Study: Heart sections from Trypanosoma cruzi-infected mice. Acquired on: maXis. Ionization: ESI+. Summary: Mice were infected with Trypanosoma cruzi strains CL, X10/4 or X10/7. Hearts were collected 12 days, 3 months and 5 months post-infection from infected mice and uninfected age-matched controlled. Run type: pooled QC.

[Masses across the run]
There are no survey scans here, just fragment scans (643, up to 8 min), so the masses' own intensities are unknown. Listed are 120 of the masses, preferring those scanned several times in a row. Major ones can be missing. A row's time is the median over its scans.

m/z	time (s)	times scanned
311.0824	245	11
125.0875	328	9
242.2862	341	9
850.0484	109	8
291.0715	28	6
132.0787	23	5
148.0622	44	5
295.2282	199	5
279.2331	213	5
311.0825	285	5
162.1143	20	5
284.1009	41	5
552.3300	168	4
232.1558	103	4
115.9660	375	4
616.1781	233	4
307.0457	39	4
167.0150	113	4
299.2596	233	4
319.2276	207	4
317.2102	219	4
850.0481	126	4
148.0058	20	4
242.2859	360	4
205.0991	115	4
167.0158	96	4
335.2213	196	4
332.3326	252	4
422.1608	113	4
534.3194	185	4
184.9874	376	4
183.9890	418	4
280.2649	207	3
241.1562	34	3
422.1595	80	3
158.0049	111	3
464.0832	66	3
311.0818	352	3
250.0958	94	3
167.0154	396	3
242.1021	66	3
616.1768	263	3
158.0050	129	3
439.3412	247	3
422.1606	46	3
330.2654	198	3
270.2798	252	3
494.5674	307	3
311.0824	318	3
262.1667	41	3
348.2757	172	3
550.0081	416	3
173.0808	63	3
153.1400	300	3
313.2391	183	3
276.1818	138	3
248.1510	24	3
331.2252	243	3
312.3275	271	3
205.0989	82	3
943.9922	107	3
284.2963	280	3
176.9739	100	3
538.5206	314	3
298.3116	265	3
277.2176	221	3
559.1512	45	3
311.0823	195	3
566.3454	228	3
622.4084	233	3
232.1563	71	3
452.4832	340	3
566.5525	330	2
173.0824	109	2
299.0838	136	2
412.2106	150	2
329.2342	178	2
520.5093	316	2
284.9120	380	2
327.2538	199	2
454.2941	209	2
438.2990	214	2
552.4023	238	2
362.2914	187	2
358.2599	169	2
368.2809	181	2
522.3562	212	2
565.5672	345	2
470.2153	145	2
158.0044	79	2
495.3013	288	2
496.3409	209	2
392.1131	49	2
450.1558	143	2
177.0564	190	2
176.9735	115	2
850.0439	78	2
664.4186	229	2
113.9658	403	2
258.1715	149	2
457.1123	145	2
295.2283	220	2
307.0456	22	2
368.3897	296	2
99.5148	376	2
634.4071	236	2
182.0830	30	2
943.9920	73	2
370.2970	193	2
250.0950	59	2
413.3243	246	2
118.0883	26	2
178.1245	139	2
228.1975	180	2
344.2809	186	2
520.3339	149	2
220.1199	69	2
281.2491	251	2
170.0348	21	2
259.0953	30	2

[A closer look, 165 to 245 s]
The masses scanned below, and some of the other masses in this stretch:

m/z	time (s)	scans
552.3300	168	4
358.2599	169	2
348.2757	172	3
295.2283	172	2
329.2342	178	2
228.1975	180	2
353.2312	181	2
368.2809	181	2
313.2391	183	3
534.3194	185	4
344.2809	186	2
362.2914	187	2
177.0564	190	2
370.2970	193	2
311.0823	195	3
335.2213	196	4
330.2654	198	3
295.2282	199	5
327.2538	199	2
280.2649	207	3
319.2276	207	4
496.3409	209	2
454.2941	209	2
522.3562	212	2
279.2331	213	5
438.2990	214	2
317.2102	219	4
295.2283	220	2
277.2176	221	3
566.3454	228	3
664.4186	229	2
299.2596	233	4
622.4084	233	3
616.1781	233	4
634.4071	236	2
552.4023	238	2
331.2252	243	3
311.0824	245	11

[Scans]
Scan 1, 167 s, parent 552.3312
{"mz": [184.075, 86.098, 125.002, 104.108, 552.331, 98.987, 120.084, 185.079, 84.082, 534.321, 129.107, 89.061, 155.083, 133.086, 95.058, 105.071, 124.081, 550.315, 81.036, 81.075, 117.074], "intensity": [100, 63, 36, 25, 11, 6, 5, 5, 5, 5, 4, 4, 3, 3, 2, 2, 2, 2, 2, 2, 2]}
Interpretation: A weak lead: PC 18:1;O, C26H50NO9P, [M+H]+. Confidence 0.73.
Peak formulas, by exact mass: 84.082 C5H10N+; 86.098 C5H12N+; 104.108 C5H14NO+; 534.321 C26H49NO8P+ (loss of H2O); 552.331 C26H51NO9P+ precursor

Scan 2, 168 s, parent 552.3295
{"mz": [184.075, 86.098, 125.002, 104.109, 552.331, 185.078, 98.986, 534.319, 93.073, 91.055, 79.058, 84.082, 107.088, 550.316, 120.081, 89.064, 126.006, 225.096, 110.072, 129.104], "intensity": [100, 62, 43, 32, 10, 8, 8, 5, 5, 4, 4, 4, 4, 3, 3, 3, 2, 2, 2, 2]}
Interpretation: A weak lead: PC 18:1;O, C26H50NO9P, [M+H]+. Confidence 0.73.
Peak formulas, by exact mass: 84.082 C5H10N+; 91.055 C7H7+; 98.986 H4O4P+; 534.319 C26H49NO8P+ (loss of H2O); 552.331 C26H51NO9P+ precursor

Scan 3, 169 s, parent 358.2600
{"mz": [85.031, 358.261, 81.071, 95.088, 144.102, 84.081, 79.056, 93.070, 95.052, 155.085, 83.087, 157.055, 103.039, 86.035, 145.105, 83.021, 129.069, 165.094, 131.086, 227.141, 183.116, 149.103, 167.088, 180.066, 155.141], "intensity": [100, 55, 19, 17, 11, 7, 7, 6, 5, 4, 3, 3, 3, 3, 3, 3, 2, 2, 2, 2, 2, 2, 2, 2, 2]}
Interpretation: Composition C19H36NO5+; not identified further. Some main peaks are unassigned, so the spectrum may be mixed.

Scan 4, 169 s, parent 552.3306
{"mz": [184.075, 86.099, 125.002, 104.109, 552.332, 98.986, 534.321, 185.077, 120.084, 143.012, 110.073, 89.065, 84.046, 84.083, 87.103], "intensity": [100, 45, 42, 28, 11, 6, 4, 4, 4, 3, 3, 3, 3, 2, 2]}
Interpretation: A weak lead: PC 18:1;O, C26H50NO9P, [M+H]+. Confidence 0.74.
Peak formulas, by exact mass: 98.986 H4O4P+; 534.321 C26H49NO8P+ (loss of H2O); 552.332 C26H51NO9P+ precursor

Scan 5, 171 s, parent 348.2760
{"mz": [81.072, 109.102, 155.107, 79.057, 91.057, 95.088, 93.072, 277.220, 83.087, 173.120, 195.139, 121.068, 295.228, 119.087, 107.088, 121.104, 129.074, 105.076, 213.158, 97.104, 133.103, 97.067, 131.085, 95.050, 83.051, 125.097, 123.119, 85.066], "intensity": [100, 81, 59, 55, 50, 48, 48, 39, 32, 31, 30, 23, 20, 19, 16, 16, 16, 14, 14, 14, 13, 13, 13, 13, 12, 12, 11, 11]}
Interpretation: Composition C18H38NO5+; not identified further. Some main peaks are unassigned, so the spectrum may be mixed.

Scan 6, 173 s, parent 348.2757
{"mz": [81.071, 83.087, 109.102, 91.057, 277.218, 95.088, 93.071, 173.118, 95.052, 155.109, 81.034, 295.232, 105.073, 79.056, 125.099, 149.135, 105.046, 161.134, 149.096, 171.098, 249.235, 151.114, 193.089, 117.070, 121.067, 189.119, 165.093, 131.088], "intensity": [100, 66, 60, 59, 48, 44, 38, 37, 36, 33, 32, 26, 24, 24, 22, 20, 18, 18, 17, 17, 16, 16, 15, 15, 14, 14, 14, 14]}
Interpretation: Best ion formula, uncertain: C18H38NO5+.

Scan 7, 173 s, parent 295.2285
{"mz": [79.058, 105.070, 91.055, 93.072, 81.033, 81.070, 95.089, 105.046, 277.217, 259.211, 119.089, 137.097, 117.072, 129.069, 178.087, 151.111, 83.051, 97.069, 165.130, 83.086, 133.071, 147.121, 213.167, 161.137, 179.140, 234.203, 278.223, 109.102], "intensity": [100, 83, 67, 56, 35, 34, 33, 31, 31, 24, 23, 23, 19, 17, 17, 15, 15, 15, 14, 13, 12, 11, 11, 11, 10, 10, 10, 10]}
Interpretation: Best ion formula, uncertain: C18H31O3+.

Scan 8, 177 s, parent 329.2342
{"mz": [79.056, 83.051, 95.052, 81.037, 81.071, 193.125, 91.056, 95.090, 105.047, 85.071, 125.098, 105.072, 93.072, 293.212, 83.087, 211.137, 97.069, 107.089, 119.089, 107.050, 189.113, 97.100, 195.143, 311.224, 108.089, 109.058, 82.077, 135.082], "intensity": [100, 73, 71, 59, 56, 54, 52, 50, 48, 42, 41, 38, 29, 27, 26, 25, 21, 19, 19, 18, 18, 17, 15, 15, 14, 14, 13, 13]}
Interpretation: Best ion formula, uncertain: C18H33O5+. This scan alone may not settle the call. Some main peaks are unassigned, so the spectrum may be mixed.

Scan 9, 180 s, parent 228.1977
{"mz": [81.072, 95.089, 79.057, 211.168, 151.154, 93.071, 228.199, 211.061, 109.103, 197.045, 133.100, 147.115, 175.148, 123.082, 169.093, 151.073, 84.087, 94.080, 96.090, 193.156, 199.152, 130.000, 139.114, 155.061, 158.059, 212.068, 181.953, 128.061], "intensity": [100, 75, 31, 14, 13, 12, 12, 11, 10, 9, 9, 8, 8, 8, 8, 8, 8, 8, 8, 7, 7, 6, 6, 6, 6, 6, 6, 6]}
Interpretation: Best ion formula, uncertain: C13H26NO2+. This scan alone may not settle the call. Some main peaks are unassigned, so the spectrum may be mixed.

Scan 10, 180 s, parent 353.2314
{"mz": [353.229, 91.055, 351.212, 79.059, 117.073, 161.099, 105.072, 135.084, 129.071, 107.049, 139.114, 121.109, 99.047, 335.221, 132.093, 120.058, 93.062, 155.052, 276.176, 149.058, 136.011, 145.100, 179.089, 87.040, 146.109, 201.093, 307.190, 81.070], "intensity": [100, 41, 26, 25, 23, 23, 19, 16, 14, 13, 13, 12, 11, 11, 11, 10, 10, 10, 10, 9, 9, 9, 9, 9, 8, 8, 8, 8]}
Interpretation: Best ion formula, uncertain: C20H33O5+.

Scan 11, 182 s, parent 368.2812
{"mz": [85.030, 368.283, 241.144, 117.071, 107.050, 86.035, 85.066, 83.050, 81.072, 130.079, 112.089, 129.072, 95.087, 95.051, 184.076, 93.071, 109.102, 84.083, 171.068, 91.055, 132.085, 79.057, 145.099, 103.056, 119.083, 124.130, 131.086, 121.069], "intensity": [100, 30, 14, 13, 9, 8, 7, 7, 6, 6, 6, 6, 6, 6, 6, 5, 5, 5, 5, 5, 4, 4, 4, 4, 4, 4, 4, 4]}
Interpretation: Best ion formula, uncertain: C21H38NO4+. Confidence 0.57. Likely class: Fatty Acyls.
Peak formulas, by exact mass: 83.050 C5H7O+; 84.083 C5H10N+; 85.030 C4H5O2+; 85.066 C5H9O+; 91.055 C7H7+; 93.071 C7H9+; 95.087 C7H11+; 107.050 C7H7O+; 109.102 C8H13+; 117.071 C9H9+; 241.144 C13H21O4+; 368.283 C21H38NO4+ precursor

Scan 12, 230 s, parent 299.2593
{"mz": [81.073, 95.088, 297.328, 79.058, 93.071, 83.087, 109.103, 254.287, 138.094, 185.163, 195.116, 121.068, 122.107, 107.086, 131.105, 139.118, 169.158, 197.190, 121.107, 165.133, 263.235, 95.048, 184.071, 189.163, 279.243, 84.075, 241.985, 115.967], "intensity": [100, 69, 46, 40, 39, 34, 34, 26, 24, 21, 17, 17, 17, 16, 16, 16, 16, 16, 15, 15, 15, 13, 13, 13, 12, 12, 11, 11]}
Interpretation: Best ion formula, uncertain: C18H35O3+. Some main peaks are unassigned, so the spectrum may be mixed.

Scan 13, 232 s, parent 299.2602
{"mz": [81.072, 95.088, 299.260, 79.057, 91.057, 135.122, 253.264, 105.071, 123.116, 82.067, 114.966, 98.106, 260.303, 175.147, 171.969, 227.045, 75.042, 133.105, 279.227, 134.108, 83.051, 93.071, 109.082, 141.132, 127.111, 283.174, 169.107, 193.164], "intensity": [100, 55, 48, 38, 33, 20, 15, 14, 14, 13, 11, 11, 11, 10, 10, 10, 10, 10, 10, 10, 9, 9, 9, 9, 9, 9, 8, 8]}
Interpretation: Best ion formula, uncertain: C18H35O3+. Some main peaks are unassigned, so the spectrum may be mixed.

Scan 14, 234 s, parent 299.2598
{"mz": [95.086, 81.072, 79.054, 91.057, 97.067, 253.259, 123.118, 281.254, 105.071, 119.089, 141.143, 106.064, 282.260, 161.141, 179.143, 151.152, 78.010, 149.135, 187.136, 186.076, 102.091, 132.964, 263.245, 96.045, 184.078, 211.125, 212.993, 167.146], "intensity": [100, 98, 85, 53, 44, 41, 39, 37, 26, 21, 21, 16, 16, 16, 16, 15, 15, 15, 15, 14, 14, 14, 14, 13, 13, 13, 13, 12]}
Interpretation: Best ion formula, uncertain: C18H35O3+. Some main peaks are unassigned, so the spectrum may be mixed.

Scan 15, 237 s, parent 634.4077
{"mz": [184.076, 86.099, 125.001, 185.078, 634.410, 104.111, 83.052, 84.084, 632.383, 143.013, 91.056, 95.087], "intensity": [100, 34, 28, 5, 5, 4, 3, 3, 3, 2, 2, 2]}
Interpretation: A weak lead: PC 24:2;O, C32H60NO9P, [M+H]+. This scan alone may not settle the call. Confidence 0.90.
Peak formulas, by exact mass: 125.001 C2H6O4P+; 634.410 C32H61NO9P+ precursor

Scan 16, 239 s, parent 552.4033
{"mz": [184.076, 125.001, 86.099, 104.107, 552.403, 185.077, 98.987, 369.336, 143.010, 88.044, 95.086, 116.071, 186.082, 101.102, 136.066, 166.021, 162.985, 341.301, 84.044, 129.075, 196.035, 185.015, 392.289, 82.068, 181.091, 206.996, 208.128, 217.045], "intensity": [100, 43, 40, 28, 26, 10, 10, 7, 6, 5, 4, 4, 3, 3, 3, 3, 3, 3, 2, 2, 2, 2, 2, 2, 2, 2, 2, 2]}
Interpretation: C28H59NO7P+; most likely C28H58NO7P as [M+H]+. No structure assigned. Confidence 0.91. Likely class: Glycerophospholipids.
Peak formulas, by exact mass: 95.086 C7H11+; 104.107 C5H14NO+; 116.071 C5H10NO2+; 125.001 C2H6O4P+; 143.010 C2H8O5P+; 369.336 C23H45O3+; 552.403 C28H59NO7P+ precursor

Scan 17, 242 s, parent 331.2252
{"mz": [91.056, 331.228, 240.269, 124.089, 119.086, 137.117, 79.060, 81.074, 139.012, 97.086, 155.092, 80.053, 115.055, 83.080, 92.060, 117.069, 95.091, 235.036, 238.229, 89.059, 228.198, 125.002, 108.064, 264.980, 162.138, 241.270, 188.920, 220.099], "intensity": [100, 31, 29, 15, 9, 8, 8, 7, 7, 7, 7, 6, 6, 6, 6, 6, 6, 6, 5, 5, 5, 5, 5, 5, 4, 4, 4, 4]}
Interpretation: Best ion formula, uncertain: C21H31O3+. This scan alone may not settle the call. Confidence 0.78.
Candidates for C21H30O3 [M+H]+, with the chance of each: Bezisterim, C#CC1(O)CCC2C3C(O)C=C4CC(O)CCC4(C)C3CCC21C: 18%; not listed: 82%
Peak formulas, by exact mass: 91.056 C7H7+; 115.055 C9H7+; 117.069 C9H9+; 119.086 C9H11+; 331.228 C21H31O3+ precursor

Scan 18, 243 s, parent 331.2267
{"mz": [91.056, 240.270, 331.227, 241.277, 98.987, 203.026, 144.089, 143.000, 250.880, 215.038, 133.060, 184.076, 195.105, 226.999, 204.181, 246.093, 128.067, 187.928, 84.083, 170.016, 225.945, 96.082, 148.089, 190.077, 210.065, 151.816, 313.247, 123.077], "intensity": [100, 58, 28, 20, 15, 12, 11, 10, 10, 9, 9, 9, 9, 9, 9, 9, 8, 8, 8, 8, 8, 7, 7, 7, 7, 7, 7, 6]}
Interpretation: Best ion formula, uncertain: C21H31O3+. This scan alone may not settle the call.

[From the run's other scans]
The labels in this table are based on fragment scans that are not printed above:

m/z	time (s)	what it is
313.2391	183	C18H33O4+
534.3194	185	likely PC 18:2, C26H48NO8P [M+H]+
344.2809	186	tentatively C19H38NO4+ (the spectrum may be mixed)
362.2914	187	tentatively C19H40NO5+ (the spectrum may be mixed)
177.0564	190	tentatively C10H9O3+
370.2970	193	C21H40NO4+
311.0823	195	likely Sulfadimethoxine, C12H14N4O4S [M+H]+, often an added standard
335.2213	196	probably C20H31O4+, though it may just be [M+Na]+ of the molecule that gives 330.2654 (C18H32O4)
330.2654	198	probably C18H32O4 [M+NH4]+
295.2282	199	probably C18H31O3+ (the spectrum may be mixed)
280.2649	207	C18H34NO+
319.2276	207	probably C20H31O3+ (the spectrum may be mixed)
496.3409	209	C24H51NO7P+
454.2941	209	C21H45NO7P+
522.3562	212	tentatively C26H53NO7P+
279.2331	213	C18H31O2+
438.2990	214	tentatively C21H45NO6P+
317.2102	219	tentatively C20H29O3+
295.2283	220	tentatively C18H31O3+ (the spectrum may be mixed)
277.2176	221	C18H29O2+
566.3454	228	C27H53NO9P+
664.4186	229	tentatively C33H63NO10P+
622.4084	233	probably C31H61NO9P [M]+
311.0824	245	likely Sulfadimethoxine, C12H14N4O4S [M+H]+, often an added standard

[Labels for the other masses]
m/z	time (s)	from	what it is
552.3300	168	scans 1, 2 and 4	tentatively PC 18:1;O, C26H50NO9P [M+H]+
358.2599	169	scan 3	probably C19H36NO5+ (the spectrum may be mixed)
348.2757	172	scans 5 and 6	probably C18H38NO5+ (the spectrum may be mixed)
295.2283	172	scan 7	tentatively C18H31O3+
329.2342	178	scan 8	tentatively C18H33O5+ (the spectrum may be mixed)
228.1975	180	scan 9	tentatively C13H26NO2+ (the spectrum may be mixed)
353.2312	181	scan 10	tentatively C20H33O5+
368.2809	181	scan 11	tentatively C21H38NO4+
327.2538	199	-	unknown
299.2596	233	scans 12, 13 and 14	tentatively C18H35O3+ (the spectrum may be mixed)
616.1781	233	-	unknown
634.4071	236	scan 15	tentatively PC 24:2;O, C32H60NO9P [M+H]+
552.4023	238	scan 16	probably C28H58NO7P [M+H]+
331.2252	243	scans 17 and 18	tentatively C21H31O3+